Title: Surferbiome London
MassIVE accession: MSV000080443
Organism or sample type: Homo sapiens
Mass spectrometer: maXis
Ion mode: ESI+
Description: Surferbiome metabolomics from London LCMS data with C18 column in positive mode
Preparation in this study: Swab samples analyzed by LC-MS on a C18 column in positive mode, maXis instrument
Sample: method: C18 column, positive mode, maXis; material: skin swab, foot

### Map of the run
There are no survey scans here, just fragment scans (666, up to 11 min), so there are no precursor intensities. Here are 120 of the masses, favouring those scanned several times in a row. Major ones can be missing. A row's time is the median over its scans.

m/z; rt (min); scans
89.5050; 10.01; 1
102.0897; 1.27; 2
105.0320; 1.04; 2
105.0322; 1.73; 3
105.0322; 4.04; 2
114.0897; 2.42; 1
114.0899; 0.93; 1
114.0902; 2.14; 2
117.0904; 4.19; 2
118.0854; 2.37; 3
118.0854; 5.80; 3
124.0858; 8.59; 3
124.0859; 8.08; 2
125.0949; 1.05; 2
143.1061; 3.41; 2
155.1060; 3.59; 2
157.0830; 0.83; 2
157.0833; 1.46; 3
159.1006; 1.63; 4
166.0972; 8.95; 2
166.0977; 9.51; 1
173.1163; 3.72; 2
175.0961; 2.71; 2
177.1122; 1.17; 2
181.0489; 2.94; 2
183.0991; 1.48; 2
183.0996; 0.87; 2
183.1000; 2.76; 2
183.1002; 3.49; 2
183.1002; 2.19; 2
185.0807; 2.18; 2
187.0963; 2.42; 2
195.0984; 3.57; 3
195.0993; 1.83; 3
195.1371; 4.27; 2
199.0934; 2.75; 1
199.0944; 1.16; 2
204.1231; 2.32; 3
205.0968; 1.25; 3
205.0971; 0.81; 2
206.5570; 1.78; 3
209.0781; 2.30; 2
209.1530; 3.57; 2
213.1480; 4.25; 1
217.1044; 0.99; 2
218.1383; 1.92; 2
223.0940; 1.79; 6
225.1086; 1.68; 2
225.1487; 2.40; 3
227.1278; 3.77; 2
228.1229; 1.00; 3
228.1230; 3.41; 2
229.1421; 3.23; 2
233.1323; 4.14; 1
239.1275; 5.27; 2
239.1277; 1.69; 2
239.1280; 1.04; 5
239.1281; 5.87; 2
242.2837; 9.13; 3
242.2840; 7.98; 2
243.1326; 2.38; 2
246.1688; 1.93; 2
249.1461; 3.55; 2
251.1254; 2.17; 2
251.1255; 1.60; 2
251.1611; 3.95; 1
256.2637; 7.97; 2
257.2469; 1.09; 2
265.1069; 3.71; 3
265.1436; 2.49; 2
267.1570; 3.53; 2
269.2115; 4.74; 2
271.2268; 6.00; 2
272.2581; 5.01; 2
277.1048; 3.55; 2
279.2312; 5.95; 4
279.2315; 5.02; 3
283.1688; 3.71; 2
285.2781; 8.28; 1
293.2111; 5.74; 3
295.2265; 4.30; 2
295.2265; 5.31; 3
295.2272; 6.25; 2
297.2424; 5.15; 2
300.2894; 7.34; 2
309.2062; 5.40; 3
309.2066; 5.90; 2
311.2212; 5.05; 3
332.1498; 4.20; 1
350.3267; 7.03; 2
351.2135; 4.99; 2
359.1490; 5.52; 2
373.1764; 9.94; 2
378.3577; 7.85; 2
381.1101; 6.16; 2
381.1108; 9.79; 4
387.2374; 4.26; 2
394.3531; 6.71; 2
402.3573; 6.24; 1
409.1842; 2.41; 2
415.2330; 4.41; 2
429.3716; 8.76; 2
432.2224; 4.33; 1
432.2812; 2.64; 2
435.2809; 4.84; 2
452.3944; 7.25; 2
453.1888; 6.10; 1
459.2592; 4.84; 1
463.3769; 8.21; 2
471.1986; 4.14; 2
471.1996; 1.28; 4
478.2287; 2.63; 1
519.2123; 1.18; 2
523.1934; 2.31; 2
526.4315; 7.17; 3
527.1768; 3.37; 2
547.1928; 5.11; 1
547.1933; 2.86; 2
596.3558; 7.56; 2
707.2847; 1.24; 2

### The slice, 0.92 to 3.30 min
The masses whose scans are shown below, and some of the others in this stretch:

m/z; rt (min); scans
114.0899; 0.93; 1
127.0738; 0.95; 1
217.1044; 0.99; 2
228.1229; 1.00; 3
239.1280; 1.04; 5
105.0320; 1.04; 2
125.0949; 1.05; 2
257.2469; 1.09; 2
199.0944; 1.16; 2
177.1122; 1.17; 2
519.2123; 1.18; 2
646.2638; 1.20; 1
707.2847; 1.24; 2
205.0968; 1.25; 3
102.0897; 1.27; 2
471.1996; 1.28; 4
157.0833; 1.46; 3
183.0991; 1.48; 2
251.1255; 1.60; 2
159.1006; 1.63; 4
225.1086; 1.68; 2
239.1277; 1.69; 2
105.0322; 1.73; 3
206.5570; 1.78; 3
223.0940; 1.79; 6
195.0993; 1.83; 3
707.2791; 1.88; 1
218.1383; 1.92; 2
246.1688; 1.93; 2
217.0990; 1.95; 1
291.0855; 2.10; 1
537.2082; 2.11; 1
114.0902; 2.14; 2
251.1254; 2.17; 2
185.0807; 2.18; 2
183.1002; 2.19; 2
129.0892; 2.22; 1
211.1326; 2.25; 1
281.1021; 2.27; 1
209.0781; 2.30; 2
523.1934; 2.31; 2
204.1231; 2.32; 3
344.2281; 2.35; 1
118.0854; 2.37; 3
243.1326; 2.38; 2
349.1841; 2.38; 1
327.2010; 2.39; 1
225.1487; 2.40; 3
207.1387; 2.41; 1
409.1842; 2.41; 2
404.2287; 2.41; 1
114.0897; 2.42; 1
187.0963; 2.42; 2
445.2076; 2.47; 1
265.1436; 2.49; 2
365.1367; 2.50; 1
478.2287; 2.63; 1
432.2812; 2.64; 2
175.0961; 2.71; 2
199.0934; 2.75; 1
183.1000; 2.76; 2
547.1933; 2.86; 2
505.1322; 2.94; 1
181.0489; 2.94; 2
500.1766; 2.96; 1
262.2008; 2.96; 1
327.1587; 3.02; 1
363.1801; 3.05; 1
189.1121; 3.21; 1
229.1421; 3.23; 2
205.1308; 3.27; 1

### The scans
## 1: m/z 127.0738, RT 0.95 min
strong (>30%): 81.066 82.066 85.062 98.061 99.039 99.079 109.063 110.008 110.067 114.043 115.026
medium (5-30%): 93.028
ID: Mass differences fit H2O to 109.063, CO to 99.079, C2H2O to 85.062. Small ions: 98.061 C5H8NO+, 82.066 C5H8N+.

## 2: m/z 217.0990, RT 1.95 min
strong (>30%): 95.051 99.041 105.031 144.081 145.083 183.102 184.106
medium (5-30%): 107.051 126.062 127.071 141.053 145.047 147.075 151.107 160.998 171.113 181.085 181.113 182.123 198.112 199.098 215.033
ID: Small ions: 144.081 C10H10N+.

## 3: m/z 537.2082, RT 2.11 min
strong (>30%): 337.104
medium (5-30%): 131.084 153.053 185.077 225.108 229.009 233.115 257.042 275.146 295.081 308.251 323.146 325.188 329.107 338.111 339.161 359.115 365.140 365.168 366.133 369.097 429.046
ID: Not annotated.

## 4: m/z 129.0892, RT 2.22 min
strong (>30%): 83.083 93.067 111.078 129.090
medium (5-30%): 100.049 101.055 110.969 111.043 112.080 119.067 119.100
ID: Mass differences fit H2O to 111.078, 2 H2O to 93.067, CH2O2 to 83.083.

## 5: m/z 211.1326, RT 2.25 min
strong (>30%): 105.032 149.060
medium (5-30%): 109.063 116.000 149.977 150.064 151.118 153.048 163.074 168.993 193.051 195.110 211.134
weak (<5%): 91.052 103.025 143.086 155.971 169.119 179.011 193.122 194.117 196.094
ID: C12H19O3+; most likely C12H18O3 as [M+H]+. No structure assigned. A better scan would help confirm this. (p = 0.78).
Possible structures for C12H18O3 [M+H]+ (probability):
CC(=O)C=CC1C2(C)CC(O)CC1(C)O2 0.10
other 0.90
Peaks:
211.134 C12H19O3+ (precursor)
193.122 C12H17O2+ (H2O lost)
163.074 C10H11O2+
149.060 C9H9O2+

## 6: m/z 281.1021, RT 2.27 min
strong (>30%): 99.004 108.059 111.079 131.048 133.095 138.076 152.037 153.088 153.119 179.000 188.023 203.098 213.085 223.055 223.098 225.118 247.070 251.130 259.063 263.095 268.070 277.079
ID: Ion formula probably C14H17O6+. A better scan would help confirm this. Some main peaks are unassigned, so the spectrum may be mixed.

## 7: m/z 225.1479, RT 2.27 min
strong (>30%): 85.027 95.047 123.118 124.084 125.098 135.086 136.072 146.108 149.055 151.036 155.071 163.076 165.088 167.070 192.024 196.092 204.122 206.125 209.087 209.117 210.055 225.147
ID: Ion formula C13H21O3+; adduct and structure open. A better scan would help confirm this. Some main peaks are unassigned, so the spectrum may be mixed.

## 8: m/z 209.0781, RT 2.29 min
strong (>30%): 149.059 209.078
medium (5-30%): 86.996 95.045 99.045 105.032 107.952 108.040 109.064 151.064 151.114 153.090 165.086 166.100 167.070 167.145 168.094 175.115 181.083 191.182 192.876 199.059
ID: Ion formula probably C9H14NaO4+. A better scan would help confirm this. (p = 0.83).
Peaks:
209.078 C9H14NaO4+ (precursor)
181.083 C8H14NaO3+ (CO lost)
167.070 C9H11O3+
149.059 C9H9O2+
109.064 C7H9O+ (C2H5NaO3 lost)
105.032 C7H5O+

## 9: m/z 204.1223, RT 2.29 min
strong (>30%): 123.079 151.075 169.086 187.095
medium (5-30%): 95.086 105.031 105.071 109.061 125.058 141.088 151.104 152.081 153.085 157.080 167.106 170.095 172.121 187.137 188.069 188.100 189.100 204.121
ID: Ion formula probably C9H18NO4+. (p = 0.81).
Peaks:
204.121 C9H18NO4+ (precursor)
187.095 C9H15O4+ (NH3 lost)
169.086 C9H13O3+ (H2O + NH3 lost)
151.075 C9H11O2+ (2 H2O + NH3 lost)
123.079 C8H11O+
95.086 C7H11+ (C2H7NO4 lost)

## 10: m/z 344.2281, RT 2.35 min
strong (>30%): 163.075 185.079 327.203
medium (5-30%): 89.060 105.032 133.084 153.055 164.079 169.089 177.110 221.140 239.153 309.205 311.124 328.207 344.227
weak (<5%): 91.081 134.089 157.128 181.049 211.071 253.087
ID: Ion formula probably C14H34NO8+. A better scan would help confirm this.

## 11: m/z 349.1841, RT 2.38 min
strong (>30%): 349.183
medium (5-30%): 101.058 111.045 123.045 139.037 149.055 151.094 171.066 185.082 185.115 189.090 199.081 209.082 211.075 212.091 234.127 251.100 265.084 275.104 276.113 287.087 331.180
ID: Ion formula C14H30NaO8+; adduct and structure open. Another ion of the same compound would help confirm this.

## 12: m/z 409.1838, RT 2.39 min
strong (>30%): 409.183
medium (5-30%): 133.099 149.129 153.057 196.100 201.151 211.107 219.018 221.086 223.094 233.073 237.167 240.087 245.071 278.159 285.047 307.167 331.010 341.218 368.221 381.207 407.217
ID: Ion formula probably C19H30NaO8+. Another ion of the same compound would help confirm this.

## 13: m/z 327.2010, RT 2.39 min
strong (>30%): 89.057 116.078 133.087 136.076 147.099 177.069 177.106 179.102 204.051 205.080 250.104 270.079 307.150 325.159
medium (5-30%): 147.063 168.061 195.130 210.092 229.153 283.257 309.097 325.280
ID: Ion formula probably C14H31O8+. Some main peaks are unassigned, so the spectrum may be mixed.

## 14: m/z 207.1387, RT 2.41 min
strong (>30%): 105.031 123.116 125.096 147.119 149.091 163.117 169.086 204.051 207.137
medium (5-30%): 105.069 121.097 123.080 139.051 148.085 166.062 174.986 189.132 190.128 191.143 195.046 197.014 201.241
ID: Ion formula C13H19O2+; adduct and structure open. Some main peaks are unassigned, so the spectrum may be mixed.

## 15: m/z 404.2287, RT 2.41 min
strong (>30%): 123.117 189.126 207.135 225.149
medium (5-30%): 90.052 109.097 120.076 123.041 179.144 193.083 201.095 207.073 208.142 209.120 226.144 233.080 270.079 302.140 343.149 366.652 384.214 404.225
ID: Ion formula probably C19H34NO8+. Some main peaks are unassigned, so the spectrum may be mixed.

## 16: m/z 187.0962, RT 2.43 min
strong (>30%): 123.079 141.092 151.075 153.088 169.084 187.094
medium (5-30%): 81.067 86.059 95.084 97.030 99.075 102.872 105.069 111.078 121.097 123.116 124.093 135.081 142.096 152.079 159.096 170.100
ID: Mass differences fit H2O to 169.084, 2 H2O to 151.075, CH2O2 + H2O to 123.079.

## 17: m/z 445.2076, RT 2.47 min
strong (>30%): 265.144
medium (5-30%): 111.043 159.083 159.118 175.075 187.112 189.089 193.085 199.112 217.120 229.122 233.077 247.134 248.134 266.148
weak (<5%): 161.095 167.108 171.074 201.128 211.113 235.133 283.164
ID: Ion formula C21H33O10+; adduct and structure open. A better scan would help confirm this.

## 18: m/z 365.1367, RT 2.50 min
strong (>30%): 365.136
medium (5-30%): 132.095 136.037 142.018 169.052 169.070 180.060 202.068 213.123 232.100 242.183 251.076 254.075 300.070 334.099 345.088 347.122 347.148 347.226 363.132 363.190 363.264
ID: Ion formula C20H22NaO5+; adduct and structure open. Another ion of the same compound would help confirm this.

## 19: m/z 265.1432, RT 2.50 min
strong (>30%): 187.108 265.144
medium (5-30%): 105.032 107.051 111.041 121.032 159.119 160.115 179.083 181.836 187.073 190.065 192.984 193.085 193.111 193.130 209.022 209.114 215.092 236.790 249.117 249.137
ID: Ion formula probably C15H21O4+. Some main peaks are unassigned, so the spectrum may be mixed.

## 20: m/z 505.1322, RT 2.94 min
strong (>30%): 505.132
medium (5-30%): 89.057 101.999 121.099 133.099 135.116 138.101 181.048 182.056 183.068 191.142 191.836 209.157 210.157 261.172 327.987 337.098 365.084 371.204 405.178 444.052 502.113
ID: Ion formula probably C22H26NaO12+. Another ion of the same compound would help confirm this.

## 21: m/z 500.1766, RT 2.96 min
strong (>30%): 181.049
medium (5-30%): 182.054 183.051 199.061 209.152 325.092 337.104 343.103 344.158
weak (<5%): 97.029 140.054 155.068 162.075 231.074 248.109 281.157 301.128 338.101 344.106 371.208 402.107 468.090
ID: C22H30NO12+; most likely C22H26O12 as [M+NH4]+. No structure assigned. (p = 0.94).
Possible structures for C22H26O12 [M+NH4]+ (probability):
4-Hydroxy-2-methoxyphenol 1-O-(6-O-syringoyl)glucoside, COc1cc(O)ccc1OC1OC(COC(=O)c2cc(OC)c(O)c(OC)c2)C(O)C(O)C1O 0.23
COc1cc(OC2OC(COC(=O)c3cc(OC)c(O)c(OC)c3)C(O)C(O)C2O)ccc1O 0.12
other 0.65
Peaks:
337.104 C20H17O5+
325.092 C15H17O8+ (C7H13NO4 lost)
209.152 C13H21O2+
199.061 C9H11O5+
181.049 C9H9O4+

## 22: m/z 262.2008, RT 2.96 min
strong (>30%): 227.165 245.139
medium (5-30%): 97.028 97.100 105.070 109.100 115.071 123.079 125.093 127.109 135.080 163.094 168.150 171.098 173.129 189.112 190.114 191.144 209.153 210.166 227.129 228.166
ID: Ion formula probably C13H28NO4+. A better scan would help confirm this.

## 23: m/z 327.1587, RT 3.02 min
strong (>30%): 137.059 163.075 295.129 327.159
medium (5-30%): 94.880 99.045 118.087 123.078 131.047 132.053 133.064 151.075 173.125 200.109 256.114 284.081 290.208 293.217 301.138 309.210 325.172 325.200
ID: Ion formula C20H23O4+; adduct and structure open. May be an in-source fragment. (p = 1.00).
Peaks:
327.159 C20H23O4+ (precursor)
163.075 C10H11O2+ (C10H12O2 lost)
151.075 C9H11O2+ (C11H12O2 lost)
137.059 C8H9O2+ (C12H14O2 lost)
133.064 C9H9O+ (C11H14O3 lost)
99.045 C5H7O2+

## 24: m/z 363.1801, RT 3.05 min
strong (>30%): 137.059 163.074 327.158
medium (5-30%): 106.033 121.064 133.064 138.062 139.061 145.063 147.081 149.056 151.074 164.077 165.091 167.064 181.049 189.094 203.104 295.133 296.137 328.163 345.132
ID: Likely Secoisolariciresinol, COc1cc(CC(CO)C(CO)Cc2ccc(O)c(OC)c2)ccc1O (C20H26O6, [M+H]+). (p = 0.86). Likely class: Dibenzylbutane lignans.
Possible structures for C20H26O6 [M+H]+ (probability):
Secoisolariciresinol, COc1cc(CC(CO)C(CO)Cc2ccc(O)c(OC)c2)ccc1O 0.86
other 0.14
Peaks:
327.158 C20H23O4+ (2 H2O lost)
295.133 C19H19O3+
181.049 C9H9O4+ (C11H18O2 lost)
165.091 C10H13O2+ (C10H14O4 lost)
163.074 C10H11O2+
151.074 C9H11O2+
137.059 C8H9O2+ from *Cc1ccc(O)c(OC)c1
133.064 C9H9O+
121.064 C8H9O+

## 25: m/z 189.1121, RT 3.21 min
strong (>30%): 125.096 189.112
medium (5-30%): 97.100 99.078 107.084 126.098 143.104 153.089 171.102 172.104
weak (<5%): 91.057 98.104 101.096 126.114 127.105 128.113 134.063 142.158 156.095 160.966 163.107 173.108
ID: Ion formula C9H17O4+; adduct and structure open. (p = 1.00).
Peaks:
189.112 C9H17O4+ (precursor)
171.102 C9H15O3+ (H2O lost)
125.096 C8H13O+ (CH2O2 + H2O lost)
101.096 C6H13O+ (C3H4O3 lost)
97.100 C7H13+ (C2H4O4 lost)

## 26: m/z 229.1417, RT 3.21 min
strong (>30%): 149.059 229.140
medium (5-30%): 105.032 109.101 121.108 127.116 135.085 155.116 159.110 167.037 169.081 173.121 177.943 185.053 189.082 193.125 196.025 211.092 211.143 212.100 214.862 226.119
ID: Small ions: 109.101 C8H13+.

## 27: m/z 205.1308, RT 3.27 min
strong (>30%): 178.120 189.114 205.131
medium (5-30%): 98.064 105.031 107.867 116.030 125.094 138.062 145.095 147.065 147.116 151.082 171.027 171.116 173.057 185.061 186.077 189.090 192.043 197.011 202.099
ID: Ion formula probably C10H18N2NaO+. Another ion of the same compound would help confirm this. Some main peaks are unassigned, so the spectrum may be mixed.

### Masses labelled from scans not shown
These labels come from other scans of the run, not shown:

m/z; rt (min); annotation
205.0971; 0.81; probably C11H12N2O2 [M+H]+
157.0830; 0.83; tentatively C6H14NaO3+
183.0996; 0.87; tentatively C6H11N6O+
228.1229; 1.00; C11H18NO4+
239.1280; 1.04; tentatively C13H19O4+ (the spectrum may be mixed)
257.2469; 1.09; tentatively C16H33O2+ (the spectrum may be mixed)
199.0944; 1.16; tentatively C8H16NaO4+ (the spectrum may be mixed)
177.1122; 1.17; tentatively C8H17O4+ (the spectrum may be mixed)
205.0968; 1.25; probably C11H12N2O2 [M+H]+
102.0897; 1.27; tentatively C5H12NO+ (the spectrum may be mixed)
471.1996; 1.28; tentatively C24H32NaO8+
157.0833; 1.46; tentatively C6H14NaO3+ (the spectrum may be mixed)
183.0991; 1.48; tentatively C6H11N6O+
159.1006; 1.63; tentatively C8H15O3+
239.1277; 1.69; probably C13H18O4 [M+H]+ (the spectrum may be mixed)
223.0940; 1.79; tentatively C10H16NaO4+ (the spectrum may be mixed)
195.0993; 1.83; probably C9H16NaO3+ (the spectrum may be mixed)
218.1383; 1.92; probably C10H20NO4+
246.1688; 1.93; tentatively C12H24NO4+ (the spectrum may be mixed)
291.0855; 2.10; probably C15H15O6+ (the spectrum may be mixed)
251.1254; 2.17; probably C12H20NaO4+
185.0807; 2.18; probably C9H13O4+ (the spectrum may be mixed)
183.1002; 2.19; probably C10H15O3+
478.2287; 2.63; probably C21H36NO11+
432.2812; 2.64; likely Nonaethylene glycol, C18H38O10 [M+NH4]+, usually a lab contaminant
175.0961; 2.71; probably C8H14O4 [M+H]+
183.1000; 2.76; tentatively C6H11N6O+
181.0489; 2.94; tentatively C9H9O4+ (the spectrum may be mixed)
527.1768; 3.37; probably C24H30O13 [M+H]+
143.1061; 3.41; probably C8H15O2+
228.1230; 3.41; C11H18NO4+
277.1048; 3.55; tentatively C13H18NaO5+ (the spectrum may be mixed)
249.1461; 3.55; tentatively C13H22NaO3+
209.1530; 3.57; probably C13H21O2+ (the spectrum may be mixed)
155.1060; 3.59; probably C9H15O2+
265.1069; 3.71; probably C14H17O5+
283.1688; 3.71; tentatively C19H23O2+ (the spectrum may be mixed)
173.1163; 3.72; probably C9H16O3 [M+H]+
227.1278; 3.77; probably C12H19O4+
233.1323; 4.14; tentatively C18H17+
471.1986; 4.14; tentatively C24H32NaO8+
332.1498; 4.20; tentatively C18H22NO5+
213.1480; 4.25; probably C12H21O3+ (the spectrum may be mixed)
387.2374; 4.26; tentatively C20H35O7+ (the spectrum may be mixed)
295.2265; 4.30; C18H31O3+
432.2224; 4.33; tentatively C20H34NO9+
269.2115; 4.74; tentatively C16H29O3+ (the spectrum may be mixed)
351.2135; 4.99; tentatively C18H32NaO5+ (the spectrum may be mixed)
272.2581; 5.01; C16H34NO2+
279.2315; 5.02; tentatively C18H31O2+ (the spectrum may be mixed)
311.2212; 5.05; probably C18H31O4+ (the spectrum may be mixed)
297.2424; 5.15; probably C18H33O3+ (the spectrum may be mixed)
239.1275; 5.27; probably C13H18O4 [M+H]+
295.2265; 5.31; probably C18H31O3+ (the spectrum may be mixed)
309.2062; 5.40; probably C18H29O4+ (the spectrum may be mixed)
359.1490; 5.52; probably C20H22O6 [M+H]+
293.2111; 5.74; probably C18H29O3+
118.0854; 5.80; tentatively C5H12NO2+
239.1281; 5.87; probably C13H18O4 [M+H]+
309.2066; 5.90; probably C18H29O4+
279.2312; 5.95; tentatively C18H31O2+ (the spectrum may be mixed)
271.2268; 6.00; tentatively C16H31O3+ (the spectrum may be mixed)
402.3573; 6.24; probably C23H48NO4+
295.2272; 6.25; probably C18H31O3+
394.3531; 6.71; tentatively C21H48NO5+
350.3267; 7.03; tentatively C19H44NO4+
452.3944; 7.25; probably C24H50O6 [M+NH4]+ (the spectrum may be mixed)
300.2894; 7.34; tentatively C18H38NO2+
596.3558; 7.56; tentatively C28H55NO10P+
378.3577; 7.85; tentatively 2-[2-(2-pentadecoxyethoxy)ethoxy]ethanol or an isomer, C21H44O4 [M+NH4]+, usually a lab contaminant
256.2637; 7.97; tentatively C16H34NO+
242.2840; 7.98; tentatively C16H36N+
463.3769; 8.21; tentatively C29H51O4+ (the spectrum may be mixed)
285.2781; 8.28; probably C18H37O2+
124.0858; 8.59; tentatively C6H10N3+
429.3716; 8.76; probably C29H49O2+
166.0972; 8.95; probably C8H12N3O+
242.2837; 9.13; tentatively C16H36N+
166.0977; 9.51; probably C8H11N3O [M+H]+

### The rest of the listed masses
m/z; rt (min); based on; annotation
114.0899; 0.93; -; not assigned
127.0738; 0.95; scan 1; not assigned
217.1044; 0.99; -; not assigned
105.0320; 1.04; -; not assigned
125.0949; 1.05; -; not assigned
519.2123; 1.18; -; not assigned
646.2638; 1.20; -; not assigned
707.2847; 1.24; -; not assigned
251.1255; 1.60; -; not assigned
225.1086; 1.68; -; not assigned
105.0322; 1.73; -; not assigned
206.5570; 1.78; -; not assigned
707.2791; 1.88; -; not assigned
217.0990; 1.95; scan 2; not assigned
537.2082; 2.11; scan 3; not assigned
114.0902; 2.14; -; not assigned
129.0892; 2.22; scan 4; not assigned
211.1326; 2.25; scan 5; probably C12H18O3 [M+H]+
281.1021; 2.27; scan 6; tentatively C14H17O6+ (the spectrum may be mixed)
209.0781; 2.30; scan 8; tentatively C9H14NaO4+
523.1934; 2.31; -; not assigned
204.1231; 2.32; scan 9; tentatively C9H18NO4+
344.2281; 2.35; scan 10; tentatively C14H34NO8+
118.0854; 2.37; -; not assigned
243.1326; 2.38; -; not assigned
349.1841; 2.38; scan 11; probably C14H30NaO8+
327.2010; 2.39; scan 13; tentatively C14H31O8+ (the spectrum may be mixed)
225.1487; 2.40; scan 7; probably C13H21O3+ (the spectrum may be mixed)
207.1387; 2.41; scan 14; probably C13H19O2+ (the spectrum may be mixed)
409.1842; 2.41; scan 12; tentatively C19H30NaO8+
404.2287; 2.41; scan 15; tentatively C19H34NO8+ (the spectrum may be mixed)
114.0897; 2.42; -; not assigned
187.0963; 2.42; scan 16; not assigned
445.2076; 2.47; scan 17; probably C21H33O10+
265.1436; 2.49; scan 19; tentatively C15H21O4+ (the spectrum may be mixed)
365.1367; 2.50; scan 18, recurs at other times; probably C20H22NaO5+ (perhaps background, or a peak's tail)
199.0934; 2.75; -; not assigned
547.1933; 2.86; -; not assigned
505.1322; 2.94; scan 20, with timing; probably [M+Na]+ of the molecule that gives 500.1766 (C22H26O12)
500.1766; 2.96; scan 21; probably C22H26O12 [M+NH4]+
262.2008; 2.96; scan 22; tentatively C13H28NO4+
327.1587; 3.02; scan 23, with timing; probably [M+H-2H2O]+ of the molecule that gives 363.1801 (likely Secoisolariciresinol)
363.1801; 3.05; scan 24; likely Secoisolariciresinol, C20H26O6 [M+H]+
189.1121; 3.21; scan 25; C9H17O4+
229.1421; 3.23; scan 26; not assigned
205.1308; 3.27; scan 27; tentatively C10H18N2NaO+ (the spectrum may be mixed)
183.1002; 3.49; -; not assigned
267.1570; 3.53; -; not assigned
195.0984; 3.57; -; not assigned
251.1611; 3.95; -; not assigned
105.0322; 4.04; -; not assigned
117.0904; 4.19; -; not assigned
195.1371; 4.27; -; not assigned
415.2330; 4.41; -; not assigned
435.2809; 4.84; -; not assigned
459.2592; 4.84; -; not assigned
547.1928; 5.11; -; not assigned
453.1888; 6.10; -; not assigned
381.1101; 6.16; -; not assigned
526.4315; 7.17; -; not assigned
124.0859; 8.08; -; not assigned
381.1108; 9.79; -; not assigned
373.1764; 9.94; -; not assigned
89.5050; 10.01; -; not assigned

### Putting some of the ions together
- At 2.96 min, 2 masses probably come from one molecule, C22H26O12: 500.1766 [M+NH4]+ and 505.1322 [M+Na]+.
- At 3.05 min, 2 masses probably come from one molecule, likely Secoisolariciresinol (C20H26O6): 363.1801 [M+H]+ and 327.1587 [M+H-2H2O]+.